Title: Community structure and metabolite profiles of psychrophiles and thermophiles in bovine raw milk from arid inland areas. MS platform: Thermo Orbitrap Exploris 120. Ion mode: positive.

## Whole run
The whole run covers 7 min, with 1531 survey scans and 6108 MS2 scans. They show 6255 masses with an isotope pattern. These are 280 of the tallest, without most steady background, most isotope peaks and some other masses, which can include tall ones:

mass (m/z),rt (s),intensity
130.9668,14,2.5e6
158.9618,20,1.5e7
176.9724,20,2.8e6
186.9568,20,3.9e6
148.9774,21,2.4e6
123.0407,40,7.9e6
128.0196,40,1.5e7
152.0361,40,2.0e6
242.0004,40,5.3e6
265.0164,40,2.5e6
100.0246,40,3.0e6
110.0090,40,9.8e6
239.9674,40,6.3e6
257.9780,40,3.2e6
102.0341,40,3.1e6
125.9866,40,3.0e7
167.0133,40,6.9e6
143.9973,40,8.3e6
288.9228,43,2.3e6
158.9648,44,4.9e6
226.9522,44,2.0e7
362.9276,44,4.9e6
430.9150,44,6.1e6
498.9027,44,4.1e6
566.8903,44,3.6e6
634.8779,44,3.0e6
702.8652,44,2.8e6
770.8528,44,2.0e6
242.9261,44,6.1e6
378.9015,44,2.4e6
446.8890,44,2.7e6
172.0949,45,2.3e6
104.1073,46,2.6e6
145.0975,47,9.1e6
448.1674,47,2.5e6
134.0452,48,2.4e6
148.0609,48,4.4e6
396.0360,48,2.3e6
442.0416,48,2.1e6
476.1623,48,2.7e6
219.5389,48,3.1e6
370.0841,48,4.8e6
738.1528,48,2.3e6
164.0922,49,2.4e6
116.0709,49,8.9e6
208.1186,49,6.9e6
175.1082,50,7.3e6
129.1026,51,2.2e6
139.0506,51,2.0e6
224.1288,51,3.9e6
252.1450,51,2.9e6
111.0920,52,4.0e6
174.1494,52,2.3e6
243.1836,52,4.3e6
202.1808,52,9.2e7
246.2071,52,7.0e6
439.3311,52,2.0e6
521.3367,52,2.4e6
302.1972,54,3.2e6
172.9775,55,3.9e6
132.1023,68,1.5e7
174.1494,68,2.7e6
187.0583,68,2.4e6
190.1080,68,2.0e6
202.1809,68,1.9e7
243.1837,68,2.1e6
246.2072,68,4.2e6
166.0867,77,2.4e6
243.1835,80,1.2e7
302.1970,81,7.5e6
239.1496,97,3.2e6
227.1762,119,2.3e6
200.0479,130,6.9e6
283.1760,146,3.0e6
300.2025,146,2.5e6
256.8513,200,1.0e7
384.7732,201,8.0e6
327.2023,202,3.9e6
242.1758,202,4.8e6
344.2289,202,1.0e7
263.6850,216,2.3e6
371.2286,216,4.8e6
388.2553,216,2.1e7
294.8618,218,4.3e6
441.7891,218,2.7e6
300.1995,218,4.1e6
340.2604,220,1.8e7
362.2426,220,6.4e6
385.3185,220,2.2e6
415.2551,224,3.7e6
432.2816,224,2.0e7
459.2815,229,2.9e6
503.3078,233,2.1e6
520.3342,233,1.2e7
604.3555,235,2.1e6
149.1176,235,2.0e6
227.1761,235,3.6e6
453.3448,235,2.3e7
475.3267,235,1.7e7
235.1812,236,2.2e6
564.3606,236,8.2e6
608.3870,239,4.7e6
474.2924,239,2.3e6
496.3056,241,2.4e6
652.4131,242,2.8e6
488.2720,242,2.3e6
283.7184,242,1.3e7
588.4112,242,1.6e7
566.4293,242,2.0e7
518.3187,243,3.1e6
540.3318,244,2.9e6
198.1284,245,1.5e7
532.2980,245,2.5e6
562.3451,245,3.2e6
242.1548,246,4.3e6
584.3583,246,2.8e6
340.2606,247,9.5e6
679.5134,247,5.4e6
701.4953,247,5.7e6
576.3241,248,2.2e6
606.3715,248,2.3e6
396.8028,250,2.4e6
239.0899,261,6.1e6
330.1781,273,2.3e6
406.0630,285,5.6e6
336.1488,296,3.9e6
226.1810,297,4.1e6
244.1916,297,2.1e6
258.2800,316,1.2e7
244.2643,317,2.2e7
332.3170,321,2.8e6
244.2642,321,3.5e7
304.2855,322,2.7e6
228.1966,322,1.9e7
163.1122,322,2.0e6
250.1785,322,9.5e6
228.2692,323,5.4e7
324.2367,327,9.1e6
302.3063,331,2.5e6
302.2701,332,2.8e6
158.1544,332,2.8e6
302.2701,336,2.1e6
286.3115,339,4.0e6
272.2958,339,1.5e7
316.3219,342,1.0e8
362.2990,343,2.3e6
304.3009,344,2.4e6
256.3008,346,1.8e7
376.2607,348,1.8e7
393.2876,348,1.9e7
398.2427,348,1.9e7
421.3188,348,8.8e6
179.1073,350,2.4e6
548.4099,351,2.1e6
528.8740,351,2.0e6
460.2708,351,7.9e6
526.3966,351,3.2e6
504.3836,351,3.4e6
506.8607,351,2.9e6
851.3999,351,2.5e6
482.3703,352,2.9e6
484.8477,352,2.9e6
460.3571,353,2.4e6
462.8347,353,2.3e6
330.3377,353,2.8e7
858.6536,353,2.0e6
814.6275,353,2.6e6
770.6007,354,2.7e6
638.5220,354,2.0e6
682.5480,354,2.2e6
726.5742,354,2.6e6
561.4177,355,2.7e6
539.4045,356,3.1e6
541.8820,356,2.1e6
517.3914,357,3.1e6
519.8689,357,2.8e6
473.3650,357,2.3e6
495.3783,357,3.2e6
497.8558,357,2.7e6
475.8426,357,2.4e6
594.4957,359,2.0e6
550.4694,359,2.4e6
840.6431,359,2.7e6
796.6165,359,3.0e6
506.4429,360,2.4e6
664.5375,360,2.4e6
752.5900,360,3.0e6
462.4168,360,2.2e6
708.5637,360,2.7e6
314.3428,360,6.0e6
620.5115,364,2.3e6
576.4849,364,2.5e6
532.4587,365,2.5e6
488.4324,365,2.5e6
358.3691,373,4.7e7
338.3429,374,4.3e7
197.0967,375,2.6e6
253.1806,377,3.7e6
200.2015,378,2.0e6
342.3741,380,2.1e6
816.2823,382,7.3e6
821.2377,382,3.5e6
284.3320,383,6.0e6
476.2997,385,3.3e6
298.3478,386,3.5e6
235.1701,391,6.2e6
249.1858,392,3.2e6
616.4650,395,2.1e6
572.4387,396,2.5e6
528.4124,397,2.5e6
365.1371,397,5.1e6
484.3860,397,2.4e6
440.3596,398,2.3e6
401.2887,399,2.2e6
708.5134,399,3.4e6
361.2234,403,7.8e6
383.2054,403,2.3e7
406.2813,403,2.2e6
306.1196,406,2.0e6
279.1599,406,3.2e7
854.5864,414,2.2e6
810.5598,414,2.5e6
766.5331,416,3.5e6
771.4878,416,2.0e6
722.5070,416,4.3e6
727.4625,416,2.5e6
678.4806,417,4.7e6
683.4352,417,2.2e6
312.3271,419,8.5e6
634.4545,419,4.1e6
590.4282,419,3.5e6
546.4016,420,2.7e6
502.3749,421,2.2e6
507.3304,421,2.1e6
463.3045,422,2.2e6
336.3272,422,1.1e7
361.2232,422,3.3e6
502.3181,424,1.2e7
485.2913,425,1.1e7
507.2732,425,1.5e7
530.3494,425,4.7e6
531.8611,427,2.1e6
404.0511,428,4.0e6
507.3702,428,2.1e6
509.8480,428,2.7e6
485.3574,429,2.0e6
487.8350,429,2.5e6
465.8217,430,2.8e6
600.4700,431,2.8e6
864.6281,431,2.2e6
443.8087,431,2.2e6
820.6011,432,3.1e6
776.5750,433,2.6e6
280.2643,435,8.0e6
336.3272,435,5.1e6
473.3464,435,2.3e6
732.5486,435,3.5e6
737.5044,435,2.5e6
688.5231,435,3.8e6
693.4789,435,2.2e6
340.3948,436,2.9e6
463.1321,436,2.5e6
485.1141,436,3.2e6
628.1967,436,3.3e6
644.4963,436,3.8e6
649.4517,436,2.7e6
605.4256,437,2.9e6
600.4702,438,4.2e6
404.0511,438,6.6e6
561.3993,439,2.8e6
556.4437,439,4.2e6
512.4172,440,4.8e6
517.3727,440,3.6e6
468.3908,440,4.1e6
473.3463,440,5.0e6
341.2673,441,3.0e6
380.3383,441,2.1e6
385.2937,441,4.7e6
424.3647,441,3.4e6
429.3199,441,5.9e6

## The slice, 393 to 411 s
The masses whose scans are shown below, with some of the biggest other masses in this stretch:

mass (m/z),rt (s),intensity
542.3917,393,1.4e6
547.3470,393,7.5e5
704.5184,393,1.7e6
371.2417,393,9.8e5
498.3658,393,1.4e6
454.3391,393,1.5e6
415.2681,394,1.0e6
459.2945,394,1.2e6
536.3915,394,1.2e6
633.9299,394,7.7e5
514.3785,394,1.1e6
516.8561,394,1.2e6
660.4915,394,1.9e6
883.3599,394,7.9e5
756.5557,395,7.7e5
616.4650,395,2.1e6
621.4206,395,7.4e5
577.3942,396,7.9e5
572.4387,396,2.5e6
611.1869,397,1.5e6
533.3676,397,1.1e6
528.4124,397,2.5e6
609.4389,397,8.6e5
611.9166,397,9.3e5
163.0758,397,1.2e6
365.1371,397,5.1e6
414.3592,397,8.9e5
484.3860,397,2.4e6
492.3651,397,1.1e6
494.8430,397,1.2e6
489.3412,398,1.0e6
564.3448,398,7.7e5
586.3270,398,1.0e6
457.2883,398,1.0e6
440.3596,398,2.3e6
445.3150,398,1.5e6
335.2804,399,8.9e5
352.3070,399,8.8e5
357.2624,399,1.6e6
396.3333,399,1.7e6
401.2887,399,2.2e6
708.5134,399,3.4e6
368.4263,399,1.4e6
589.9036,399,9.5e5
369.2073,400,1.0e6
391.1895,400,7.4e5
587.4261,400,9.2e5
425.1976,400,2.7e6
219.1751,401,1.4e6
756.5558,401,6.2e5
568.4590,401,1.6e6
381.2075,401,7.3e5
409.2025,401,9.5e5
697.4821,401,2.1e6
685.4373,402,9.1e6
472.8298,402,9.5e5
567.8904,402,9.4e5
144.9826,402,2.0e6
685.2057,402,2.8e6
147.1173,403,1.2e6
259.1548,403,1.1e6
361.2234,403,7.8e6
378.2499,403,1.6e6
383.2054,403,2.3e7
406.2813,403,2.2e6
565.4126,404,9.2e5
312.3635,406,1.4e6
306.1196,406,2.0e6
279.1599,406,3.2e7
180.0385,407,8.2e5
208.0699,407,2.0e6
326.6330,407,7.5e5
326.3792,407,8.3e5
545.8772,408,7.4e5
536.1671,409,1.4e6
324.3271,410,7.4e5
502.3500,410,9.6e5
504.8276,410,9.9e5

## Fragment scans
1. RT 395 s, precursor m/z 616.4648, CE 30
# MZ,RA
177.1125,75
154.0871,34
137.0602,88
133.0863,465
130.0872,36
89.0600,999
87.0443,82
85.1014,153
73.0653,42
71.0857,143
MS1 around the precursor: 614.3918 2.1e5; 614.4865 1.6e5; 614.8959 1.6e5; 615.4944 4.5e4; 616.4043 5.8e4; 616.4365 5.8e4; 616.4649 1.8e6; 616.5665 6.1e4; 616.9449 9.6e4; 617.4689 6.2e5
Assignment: Assigned product ions: 133.0863 C6H13O3+, 89.0600 C4H9O2+. Ion C30H66NO11+, likely [M+NH4]+ of C30H62O11; structure open. Confidence 0.96. Likely class: Organooxygen compounds.
Structure candidates for C30H62O11 [M+NH4]+, most likely first:
CCCCCCCCCCOCCOCCOCCOCCOCCOCCOCCOCCOCCOCCO: 0.46
none of these: 0.54

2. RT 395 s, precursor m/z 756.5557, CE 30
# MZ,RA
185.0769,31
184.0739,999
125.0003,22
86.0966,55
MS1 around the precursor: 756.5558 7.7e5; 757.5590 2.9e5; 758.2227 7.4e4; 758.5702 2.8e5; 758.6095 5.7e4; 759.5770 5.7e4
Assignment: Fragments: 184.0739 C5H15NO4P+, 86.0966 C5H12N+. PC 34:3, C42H78NO8P, [M+H]+; phosphatidylcholine by its class-specific fragments.

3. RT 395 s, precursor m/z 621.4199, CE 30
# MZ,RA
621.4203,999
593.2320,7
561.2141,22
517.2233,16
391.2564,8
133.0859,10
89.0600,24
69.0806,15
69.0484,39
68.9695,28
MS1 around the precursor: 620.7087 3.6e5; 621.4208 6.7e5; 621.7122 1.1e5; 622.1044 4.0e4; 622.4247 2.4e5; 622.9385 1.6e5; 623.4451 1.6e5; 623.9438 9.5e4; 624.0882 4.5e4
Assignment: Elutes with scan 1, and the two masses fit one molecule, C30H62O11, as [M+NH4]+ there and [M+Na]+ here. The ion is then C30H62NaO11+.

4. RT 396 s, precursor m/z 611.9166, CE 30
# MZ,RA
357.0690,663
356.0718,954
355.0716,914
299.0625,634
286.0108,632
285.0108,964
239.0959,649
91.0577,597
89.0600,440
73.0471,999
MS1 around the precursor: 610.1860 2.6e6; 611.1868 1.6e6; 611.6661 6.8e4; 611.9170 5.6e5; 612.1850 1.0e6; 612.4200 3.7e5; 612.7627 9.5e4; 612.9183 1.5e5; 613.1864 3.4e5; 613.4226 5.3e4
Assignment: Fragments with one fitting formula: 89.0600 C4H9O2+. The spectrum may be mixed.

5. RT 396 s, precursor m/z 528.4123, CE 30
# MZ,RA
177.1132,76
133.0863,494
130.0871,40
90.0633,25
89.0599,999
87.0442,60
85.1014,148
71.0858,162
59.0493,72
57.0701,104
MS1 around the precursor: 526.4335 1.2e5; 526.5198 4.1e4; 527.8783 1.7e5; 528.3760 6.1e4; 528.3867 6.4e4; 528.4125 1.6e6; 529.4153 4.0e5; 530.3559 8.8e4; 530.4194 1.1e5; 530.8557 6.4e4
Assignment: Fragments: 133.0863 C6H13O3+, 89.0599 C4H9O2+, 71.0858 C5H11+. Likely CCCCCCCCCCOCCOCCOCCOCCOCCOCCOCCOCCO or a close isomer (C26H54O9, [M+NH4]+). Confidence 0.70. Likely class: Organooxygen compounds.

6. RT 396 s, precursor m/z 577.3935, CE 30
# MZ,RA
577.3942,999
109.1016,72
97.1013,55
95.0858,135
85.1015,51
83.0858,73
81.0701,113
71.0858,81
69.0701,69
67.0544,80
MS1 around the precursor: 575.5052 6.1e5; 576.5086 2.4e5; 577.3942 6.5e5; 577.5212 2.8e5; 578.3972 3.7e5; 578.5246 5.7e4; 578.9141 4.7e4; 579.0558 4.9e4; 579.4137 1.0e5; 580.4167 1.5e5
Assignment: Formula candidates: C28H58NaO10+ 0.13. Fragments with one fitting formula: 95.0858 C7H11+, 83.0858 C6H11+, 81.0701 C6H9+, 71.0858 C5H11+, 67.0544 C5H7+.

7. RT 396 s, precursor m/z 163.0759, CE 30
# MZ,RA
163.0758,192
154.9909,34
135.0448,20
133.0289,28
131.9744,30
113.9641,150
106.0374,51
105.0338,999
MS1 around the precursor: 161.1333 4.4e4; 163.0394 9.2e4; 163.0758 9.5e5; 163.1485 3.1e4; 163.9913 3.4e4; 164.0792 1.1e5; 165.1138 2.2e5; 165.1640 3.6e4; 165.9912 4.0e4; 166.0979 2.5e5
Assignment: Composition C10H11O2+; not identified further. Confidence 1.00.
Structure candidates for C10H10O2 [M+H]+, most likely first:
Benzoylacetone, CC(=O)CC(=O)c1ccccc1: 0.41
Allyl benzoate, C=CCOC(=O)c1ccccc1: 0.10
none of these: 0.49

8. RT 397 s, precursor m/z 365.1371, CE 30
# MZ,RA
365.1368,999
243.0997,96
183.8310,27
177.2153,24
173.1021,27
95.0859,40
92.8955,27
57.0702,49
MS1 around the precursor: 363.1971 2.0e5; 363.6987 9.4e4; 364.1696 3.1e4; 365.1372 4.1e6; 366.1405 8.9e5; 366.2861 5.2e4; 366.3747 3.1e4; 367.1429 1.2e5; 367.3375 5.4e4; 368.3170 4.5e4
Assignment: Assigned product ions: 243.0997 C13H16NaO3+, 95.0859 C7H11+, 57.0702 C4H9+. Ion formula probably C20H22NaO5+. Confidence 0.52.

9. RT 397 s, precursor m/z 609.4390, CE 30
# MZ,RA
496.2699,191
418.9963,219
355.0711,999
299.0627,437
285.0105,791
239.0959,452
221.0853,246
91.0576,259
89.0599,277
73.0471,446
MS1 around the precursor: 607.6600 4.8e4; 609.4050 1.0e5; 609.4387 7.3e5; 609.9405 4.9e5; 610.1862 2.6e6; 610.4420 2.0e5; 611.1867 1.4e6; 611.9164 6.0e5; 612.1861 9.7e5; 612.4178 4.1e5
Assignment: Fragments with one fitting formula: 89.0599 C4H9O2+. The spectrum may be mixed.

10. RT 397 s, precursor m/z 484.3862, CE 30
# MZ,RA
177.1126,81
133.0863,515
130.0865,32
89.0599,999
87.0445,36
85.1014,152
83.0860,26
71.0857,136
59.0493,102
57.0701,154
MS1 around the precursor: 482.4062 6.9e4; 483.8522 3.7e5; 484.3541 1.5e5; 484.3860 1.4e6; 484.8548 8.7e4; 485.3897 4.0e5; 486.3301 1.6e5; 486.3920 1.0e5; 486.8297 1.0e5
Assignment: Fragments: 133.0863 C6H13O3+, 89.0599 C4H9O2+, 57.0701 C4H9+. [M+NH4]+ of C24H50O8; a weak lead is CCCCCCCCCCOCCOCCOCCOCCOCCOCCOCCO or something close to it. Confidence 0.66. Likely class: Organooxygen compounds.

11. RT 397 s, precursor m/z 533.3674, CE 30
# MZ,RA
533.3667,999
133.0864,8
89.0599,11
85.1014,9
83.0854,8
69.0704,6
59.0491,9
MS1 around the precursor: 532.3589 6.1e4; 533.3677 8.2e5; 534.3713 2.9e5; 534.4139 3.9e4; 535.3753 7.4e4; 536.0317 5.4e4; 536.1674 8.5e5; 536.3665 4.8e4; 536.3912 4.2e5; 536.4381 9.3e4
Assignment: Comes out with scan 5, and the two masses fit one molecule, C26H54O9, as [M+NH4]+ there and [M+Na]+ here. [M+Na]+ of C26H54O9; a weak lead is CCCCCCCCCCOCCOCCOCCOCCOCCOCCOCCOCCO or something close to it. Confidence 0.66. Likely class: Organooxygen compounds. Another ion of the same compound would help confirm this.

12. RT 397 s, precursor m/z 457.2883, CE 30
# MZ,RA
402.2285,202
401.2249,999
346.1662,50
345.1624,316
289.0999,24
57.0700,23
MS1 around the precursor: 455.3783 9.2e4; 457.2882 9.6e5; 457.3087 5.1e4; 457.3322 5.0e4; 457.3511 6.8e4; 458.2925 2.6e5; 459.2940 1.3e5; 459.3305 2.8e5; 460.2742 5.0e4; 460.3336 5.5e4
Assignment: Assigned ions: 401.2249 C24H34O3P+, 345.1624 C20H26O3P+. Ion formula probably C28H42O3P+. Confidence 0.71.
Structure candidates for C28H41O3P [M+H]+, most likely first:
CC(C)(C)c1cc(C(C)(C)C)c2op(O)oc3c(C(C)(C)C)cc(C(C)(C)C)cc3c2c1: 0.27
none of these: 0.73

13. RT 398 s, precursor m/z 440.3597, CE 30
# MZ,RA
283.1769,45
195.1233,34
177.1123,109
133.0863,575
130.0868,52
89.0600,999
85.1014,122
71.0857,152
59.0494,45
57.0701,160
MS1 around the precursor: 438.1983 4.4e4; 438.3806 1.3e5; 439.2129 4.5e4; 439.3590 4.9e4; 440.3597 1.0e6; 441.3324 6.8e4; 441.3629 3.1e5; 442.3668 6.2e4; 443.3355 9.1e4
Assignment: Assigned product ions: 133.0863 C6H13O3+, 89.0600 C4H9O2+, 71.0857 C5H11+, 57.0701 C4H9+. [M+NH4]+ of C22H46O7; a weak lead is CCCCCCCCCCOCCOCCOCCOCCOCCOCCO or something close to it. Confidence 0.62. Likely class: Organooxygen compounds.

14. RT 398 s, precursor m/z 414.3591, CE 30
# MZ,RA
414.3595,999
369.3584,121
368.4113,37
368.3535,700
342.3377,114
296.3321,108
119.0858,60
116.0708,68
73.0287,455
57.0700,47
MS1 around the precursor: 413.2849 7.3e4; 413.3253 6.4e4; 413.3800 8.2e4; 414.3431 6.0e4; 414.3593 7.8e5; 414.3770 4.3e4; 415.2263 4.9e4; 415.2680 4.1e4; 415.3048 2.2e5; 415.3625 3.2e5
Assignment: Assigned ions: 368.3535 C23H46NO2+, 342.3377 C21H44NO2+, 296.3321 C20H42N+, 73.0287 C3H5O2+. Composition C24H48NO4+; not identified further. Confidence 0.98.

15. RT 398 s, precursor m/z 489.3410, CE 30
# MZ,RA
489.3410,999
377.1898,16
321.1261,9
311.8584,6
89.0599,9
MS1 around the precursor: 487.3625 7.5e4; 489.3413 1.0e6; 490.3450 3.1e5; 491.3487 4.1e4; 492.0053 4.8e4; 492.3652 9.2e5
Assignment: Elutes with scan 10, and together they fit one molecule, C24H50O8, as [M+NH4]+ there and [M+Na]+ here. That would make the ion C24H50NaO8+.

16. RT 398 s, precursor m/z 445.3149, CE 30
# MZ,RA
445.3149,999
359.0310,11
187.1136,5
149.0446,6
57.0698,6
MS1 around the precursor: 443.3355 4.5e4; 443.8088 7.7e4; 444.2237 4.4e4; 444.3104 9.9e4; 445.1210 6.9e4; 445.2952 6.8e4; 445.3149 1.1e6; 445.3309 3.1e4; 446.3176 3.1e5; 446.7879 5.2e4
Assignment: Appears at about the same time as scan 13, and the two masses fit one molecule, C22H46O7, as [M+NH4]+ there and [M+Na]+ here. That would make the ion C22H46NaO7+.

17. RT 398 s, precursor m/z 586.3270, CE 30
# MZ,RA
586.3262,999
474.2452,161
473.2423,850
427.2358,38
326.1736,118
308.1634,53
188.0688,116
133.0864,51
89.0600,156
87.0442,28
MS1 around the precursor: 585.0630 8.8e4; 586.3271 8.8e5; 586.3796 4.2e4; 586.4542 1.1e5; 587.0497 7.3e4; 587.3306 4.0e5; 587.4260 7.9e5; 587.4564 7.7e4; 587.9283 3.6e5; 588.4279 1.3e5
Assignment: Fragments with one fitting formula: 133.0864 C6H13O3+, 89.0600 C4H9O2+.

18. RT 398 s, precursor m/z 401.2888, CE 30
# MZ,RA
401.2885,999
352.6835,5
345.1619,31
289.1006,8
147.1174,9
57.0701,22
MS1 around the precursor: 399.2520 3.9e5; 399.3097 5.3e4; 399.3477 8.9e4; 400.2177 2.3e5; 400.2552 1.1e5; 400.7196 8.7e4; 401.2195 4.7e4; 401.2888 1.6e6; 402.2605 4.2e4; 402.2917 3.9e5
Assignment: Composition C20H42NaO6+; not identified further. Another ion of the same compound would help confirm this.

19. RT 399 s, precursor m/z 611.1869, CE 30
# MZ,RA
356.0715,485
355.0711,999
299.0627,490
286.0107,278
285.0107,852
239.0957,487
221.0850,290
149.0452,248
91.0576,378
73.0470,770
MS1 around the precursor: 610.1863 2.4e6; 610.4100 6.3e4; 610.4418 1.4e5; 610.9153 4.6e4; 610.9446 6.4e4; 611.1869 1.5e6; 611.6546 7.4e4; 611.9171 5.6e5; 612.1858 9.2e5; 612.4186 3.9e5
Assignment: Fragments with one fitting formula: 149.0452 C5H9O5+.

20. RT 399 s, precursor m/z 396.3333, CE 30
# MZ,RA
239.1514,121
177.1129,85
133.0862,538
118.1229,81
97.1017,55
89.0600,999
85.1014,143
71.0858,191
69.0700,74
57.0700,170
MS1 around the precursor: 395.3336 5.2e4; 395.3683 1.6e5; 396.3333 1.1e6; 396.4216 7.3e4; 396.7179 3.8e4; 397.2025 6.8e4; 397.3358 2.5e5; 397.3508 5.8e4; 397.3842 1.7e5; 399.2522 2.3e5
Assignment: Fragments: 177.1129 C8H17O4+, 133.0862 C6H13O3+, 89.0600 C4H9O2+, 85.1014 C6H13+, 71.0858 C5H11+, 57.0700 C4H9+. Ion C20H46NO6+, likely [M+NH4]+ of C20H42O6; structure open. Confidence 0.95. Likely class: Organooxygen compounds.
Structure candidates for C20H42O6 [M+NH4]+, most likely first:
2-[2-[2-[2-(2-decoxyethoxy)ethoxy]ethoxy]ethoxy]ethanol, CCCCCCCCCCOCCOCCOCCOCCOCCO: 0.52
CCCCC(C)CCCCOCCOCCOCCOCCOCCO: 0.06
CCCCCCC(C)CCOCCOCCOCCOCCOCCO: 0.05
CC(C)CCCCCCCOCCOCCOCCOCCOCCO: 0.04
CCCCCC(C)CCCOCCOCCOCCOCCOCCO: 0.04
none of these: 0.29

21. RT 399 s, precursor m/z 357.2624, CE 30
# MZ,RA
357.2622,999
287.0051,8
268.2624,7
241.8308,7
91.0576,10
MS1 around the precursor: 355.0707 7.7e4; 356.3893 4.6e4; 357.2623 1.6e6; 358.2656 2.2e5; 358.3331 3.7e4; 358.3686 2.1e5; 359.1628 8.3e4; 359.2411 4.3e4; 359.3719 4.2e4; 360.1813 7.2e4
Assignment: Composition C18H38NaO5+; not identified further. Another ion of the same compound would help confirm this.

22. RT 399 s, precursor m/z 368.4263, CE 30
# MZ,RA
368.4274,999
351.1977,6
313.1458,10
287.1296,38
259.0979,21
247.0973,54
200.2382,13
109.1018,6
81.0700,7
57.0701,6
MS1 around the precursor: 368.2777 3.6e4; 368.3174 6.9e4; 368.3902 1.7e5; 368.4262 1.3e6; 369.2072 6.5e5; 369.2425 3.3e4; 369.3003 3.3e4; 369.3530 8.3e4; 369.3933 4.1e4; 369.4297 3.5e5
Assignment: Fragment formulas: 200.2382 C13H30N+, 57.0701 C4H9+. Ion formula probably C25H54N+.

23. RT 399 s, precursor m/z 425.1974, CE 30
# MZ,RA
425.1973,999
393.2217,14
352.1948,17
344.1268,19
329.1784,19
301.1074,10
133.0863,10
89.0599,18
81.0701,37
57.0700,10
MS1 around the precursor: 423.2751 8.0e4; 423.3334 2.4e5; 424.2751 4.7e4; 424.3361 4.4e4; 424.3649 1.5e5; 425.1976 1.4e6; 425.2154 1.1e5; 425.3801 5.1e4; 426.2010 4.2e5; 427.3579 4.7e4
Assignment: Fragments with one fitting formula: 133.0863 C6H13O3+, 89.0599 C4H9O2+, 81.0701 C6H9+, 57.0700 C4H9+.

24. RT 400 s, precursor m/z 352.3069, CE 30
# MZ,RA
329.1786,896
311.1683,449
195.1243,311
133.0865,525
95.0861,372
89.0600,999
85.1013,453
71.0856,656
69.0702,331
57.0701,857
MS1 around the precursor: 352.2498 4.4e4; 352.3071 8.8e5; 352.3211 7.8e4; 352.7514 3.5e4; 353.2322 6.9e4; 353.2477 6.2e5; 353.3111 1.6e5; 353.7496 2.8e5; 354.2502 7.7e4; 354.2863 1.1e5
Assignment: Elutes with scan 21, and the two masses fit one molecule, C18H38O5, as [M+Na]+ there and [M+NH4]+ here. Fragments: 95.0861 C7H11+, 85.1013 C6H13+, 71.0856 C5H11+, 69.0702 C5H9+, 57.0701 C4H9+. [M+NH4]+ of C18H38O5; a weak lead is 2-[2-[2-(2-decoxyethoxy)ethoxy]ethoxy]ethanol, CCCCCCCCCCOCCOCCOCCOCCO or something close to it. Confidence 0.51. Likely class: Organooxygen compounds.
Structure candidates for C18H38O5 [M+NH4]+, most likely first:
2-[2-[2-(2-decoxyethoxy)ethoxy]ethoxy]ethanol, CCCCCCCCCCOCCOCCOCCOCCO: 0.44
2-[2-[2-[2-(8-methylnonoxy)ethoxy]ethoxy]ethoxy]ethanol, CC(C)CCCCCCCOCCOCCOCCOCCO: 0.04
none of these: 0.52

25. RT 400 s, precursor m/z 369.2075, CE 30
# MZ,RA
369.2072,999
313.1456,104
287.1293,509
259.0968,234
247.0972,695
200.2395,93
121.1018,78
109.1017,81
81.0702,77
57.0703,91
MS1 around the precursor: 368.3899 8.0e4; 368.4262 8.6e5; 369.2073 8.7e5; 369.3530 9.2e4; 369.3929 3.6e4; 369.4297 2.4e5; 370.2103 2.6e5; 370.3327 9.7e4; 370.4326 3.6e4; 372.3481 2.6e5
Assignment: Fragment formulas: 287.1293 C17H19O4+, 259.0968 C15H15O4+, 247.0972 C14H15O4+, 57.0703 C4H9+. Composition C23H29O4+; not identified further. Confidence 0.94.

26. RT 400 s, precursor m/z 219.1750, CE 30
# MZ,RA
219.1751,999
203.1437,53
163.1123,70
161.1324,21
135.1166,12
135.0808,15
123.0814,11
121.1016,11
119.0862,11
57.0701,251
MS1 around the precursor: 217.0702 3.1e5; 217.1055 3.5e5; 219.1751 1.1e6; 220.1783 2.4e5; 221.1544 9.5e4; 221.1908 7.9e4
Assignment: Assigned product ions: 203.1437 C14H19O+, 163.1123 C11H15O+, 57.0701 C4H9+. Composition C15H23O+; not identified further. Confidence 1.00.

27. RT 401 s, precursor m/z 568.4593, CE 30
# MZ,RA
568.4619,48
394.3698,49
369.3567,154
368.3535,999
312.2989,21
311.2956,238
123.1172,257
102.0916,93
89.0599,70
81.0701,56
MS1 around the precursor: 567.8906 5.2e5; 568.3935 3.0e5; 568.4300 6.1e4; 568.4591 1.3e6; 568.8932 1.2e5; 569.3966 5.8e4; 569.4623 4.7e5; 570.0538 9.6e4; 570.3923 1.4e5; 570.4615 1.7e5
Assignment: Assigned ions: 368.3535 C23H46NO2+, 311.2956 C20H39O2+, 123.1172 C9H15+. Ion C33H62NO6+, likely [M+H]+ of C33H61NO6; structure open. Confidence 0.96. Likely class: Fatty Acyls.
Structure candidates for C33H61NO6 [M+H]+, most likely first:
CCCCCCCCCCCCCCCCCC(=O)OCCN1C(C)(C)CC(OC(=O)CCC(=O)O)CC1(C)C (in silico): 0.22
none of these: 0.78

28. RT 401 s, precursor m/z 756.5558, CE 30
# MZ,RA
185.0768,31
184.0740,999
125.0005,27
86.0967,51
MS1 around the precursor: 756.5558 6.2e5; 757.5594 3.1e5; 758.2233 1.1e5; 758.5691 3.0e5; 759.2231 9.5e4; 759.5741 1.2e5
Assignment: Assigned ions: 184.0740 C5H15NO4P+, 86.0967 C5H12N+. Level 3: PC 34:3 | C42H78NO8P | [M+H]+. Sum composition; the individual chains are not resolved.

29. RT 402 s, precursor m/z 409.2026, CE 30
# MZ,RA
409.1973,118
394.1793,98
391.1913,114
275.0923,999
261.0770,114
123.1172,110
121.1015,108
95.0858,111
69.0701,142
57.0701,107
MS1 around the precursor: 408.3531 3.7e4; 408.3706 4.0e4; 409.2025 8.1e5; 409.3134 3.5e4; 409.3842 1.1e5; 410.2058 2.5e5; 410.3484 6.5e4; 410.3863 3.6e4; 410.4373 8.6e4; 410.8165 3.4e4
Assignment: Fragments: 391.1913 C25H27O4+, 275.0923 C15H15O5+, 69.0701 C5H9+. Composition C25H29O5+; not identified further. Confidence 0.98.

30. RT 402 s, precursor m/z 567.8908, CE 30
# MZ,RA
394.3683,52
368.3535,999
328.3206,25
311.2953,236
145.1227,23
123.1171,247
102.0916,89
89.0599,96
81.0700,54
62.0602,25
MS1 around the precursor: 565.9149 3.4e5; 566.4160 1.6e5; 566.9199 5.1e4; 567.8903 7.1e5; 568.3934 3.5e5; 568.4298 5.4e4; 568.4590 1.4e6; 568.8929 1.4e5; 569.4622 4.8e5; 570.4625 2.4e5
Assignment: Fragments with one fitting formula: 123.1171 C9H15+, 102.0916 C5H12NO+, 89.0599 C4H9O2+, 81.0700 C6H9+. The spectrum may be mixed.

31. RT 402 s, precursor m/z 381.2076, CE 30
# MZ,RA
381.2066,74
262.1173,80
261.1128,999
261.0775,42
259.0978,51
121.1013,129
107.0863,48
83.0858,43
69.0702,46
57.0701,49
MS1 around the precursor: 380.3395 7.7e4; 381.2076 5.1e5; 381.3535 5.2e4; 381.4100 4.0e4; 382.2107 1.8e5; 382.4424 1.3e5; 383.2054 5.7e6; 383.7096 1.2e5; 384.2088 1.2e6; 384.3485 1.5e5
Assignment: Formula candidates: C24H29O4+ 0.90. Under C24H29O4+: fragments: 261.1128 C15H17O4+, 121.1013 C9H13+.

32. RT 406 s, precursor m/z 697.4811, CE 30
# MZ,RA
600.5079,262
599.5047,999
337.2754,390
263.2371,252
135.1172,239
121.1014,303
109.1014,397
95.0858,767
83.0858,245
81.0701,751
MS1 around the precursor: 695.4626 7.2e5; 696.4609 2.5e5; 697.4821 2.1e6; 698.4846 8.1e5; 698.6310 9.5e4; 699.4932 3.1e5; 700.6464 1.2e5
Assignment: Peaks explained: 599.5047 C39H67O4+, 95.0858 C7H11+. Tentatively the lipid PA 36:4 (C39H69O8P, [M+H]+). Confidence 0.52.

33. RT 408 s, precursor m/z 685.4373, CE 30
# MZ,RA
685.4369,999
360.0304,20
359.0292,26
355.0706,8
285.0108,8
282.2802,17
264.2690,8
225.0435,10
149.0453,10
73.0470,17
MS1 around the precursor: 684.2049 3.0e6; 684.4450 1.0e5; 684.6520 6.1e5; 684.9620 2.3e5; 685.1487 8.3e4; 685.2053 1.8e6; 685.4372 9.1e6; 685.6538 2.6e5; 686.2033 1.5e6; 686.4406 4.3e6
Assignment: Reads as siloxane background ion. Confidence 0.95.

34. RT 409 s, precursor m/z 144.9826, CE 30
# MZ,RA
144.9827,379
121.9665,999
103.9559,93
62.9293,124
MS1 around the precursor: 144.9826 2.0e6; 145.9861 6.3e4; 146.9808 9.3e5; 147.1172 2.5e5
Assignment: Reads as inorganic or metal-containing ion. Confidence 0.80.

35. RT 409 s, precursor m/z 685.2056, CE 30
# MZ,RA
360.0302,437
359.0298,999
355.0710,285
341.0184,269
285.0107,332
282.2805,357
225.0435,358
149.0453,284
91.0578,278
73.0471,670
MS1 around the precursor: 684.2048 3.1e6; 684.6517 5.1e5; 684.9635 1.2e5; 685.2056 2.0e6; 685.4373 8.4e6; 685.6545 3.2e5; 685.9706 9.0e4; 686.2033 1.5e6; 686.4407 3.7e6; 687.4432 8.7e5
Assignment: Reads as siloxane background ion. Confidence 0.95. The spectrum may be mixed.

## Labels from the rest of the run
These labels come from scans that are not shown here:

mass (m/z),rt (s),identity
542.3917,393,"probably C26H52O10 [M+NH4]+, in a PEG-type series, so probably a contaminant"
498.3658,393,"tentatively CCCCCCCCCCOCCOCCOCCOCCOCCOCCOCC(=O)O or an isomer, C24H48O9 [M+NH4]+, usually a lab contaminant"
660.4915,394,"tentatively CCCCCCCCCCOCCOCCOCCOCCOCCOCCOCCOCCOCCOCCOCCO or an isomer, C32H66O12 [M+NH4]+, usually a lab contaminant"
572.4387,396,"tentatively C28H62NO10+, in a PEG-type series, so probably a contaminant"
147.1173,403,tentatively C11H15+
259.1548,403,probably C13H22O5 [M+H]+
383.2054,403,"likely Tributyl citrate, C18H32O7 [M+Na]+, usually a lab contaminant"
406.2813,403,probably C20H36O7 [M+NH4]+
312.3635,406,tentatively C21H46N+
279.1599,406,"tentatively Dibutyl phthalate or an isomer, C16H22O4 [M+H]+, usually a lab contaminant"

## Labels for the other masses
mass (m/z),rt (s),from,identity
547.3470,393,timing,"probably [M+Na]+ of the molecule that gives 542.3917 (C26H52O10), in a PEG-type series, so probably a contaminant"
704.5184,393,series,"probably an ethoxylated polymer, one of a series with steps of C2H4O"
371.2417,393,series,"probably an ethoxylated polymer, one of a series with steps of C2H4O"
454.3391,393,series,"probably an ethoxylated polymer, one of a series with steps of C2H4O"
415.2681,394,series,"probably an ethoxylated polymer, one of a series with steps of C2H4O"
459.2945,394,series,"probably an ethoxylated polymer, one of a series with steps of C2H4O"
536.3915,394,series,"probably an ethoxylated polymer, one of a series with steps of C2H4O"
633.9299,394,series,"probably an ethoxylated polymer, one of a series with steps of C2H4O"
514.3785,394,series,"probably an ethoxylated polymer, one of a series with steps of C2H4O"
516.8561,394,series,"probably an ethoxylated polymer, one of a series with steps of C2H4O"
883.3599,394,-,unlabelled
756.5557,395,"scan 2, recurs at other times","PC 34:3, C42H78NO8P [M+H]+ (perhaps background, or a peak's tail)"
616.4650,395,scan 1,"probably C30H62O11 [M+NH4]+, in a PEG-type series, so probably a contaminant"
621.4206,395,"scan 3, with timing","probably [M+Na]+ of the molecule that gives 616.4650 (C30H62O11), in a PEG-type series, so probably a contaminant"
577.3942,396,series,"probably an ethoxylated polymer, one of a series with steps of C2H4O"
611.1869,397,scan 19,unlabelled
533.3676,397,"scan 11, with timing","probably [M+Na]+ of the molecule that gives 528.4124 (likely CCCCCCCCCCOCCOCCOCCOCCOCCOCCOCCOCCO or an isomer), usually a lab contaminant"
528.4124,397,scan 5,"likely CCCCCCCCCCOCCOCCOCCOCCOCCOCCOCCOCCO or an isomer, C26H54O9 [M+NH4]+, usually a lab contaminant"
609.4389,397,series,"probably an ethoxylated polymer, one of a series with steps of C2H4O"
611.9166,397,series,"probably an ethoxylated polymer, one of a series with steps of C2H4O"
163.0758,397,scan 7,C10H11O2+
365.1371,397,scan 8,tentatively C20H22NaO5+
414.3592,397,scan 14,C24H48NO4+
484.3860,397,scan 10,"tentatively CCCCCCCCCCOCCOCCOCCOCCOCCOCCOCCO or an isomer, C24H50O8 [M+NH4]+, usually a lab contaminant"
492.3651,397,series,"probably an ethoxylated polymer, one of a series with steps of C2H4O"
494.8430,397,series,"probably an ethoxylated polymer, one of a series with steps of C2H4O"
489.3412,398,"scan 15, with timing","probably [M+Na]+ of the molecule that gives 484.3860 (tentatively CCCCCCCCCCOCCOCCOCCOCCOCCOCCOCCO or an isomer), usually a lab contaminant"
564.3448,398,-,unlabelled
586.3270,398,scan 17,unlabelled
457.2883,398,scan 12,tentatively C28H42O3P+
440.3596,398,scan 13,"tentatively CCCCCCCCCCOCCOCCOCCOCCOCCOCCO or an isomer, C22H46O7 [M+NH4]+, usually a lab contaminant"
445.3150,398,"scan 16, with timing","probably [M+Na]+ of the molecule that gives 440.3596 (tentatively CCCCCCCCCCOCCOCCOCCOCCOCCOCCO or an isomer), usually a lab contaminant"
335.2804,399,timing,"probably [M+H]+ of the molecule that gives 352.3070 (C18H38O5), usually a lab contaminant"
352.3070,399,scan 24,"tentatively 2-[2-[2-(2-decoxyethoxy)ethoxy]ethoxy]ethanol or an isomer, C18H38O5 [M+NH4]+, usually a lab contaminant"
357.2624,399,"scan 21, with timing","probably [M+Na]+ of the molecule that gives 352.3070 (C18H38O5), usually a lab contaminant"
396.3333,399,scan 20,"probably C20H42O6 [M+NH4]+, in a PEG-type series, so probably a contaminant"
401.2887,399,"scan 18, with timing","probably [M+Na]+ of the molecule that gives 396.3333 (C20H42O6), in a PEG-type series, so probably a contaminant"
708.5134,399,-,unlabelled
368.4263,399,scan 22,tentatively C25H54N+
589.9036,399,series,"probably an ethoxylated polymer, one of a series with steps of C2H4O"
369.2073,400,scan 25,C23H29O4+
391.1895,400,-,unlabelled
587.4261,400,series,"probably an ethoxylated polymer, one of a series with steps of C2H4O"
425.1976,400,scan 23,unlabelled
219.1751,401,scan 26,C15H23O+
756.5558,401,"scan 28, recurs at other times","PC 34:3, C42H78NO8P [M+H]+ (perhaps background, or a peak's tail)"
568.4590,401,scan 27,probably C33H61NO6 [M+H]+
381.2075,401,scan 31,unlabelled
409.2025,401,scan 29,C25H29O5+
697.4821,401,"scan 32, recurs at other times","tentatively PA 36:4, C39H69O8P [M+H]+ (perhaps background, or a peak's tail)"
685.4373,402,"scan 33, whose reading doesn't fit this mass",unlabelled
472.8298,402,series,"probably an ethoxylated polymer, one of a series with steps of C2H4O"
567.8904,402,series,"probably an ethoxylated polymer, one of a series with steps of C2H4O"
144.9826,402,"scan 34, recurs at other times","probably an inorganic or metal-containing ion (perhaps background, or a peak's tail)"
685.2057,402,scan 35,probably a siloxane background ion
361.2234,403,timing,"probably [M+H]+ of the molecule that gives 383.2054 (likely Tributyl citrate), usually a lab contaminant"
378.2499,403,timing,"probably [M+NH4]+ of the molecule that gives 383.2054 (likely Tributyl citrate), usually a lab contaminant"
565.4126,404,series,"probably an ethoxylated polymer, one of a series with steps of C2H4O"
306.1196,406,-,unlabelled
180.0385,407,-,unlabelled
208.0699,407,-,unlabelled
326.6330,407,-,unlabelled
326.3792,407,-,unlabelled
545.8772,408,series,"probably an ethoxylated polymer, one of a series with steps of C2H4O"
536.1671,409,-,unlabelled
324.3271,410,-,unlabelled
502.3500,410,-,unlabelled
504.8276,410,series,"probably an ethoxylated polymer, one of a series with steps of C2H4O"

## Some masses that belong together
- At 393 s, 2 masses probably come from one molecule, C26H52O10, in a PEG-type series, so probably a contaminant: 542.3917 [M+NH4]+ and 547.3470 [M+Na]+.
- At 395 s, 2 masses probably come from one molecule, C30H62O11, in a PEG-type series, so probably a contaminant: 616.4650 [M+NH4]+ and 621.4206 [M+Na]+.
- At 397 s, 2 masses probably come from one molecule, likely CCCCCCCCCCOCCOCCOCCOCCOCCOCCOCCOCCO or an isomer (C26H54O9), usually a lab contaminant: 528.4124 [M+NH4]+ and 533.3676 [M+Na]+.
- At 397 s, 2 masses probably come from one molecule, tentatively CCCCCCCCCCOCCOCCOCCOCCOCCOCCOCCO or an isomer (C24H50O8), usually a lab contaminant: 484.3860 [M+NH4]+ and 489.3412 [M+Na]+.
- At 398 s, 2 masses probably come from one molecule, tentatively CCCCCCCCCCOCCOCCOCCOCCOCCOCCO or an isomer (C22H46O7), usually a lab contaminant: 440.3596 [M+NH4]+ and 445.3150 [M+Na]+.
- At 399 s, 3 masses probably come from one molecule, tentatively 2-[2-[2-(2-decoxyethoxy)ethoxy]ethoxy]ethanol or an isomer (C18H38O5), usually a lab contaminant: 352.3070 [M+NH4]+, 335.2804 [M+H]+ and 357.2624 [M+Na]+.
- At 399 s, 2 masses probably come from one molecule, C20H42O6, in a PEG-type series, so probably a contaminant: 396.3333 [M+NH4]+ and 401.2887 [M+Na]+.
- At 403 s, 3 masses probably come from one molecule, likely Tributyl citrate (C18H32O7), usually a lab contaminant: 383.2054 [M+Na]+, 361.2234 [M+H]+ and 378.2499 [M+NH4]+.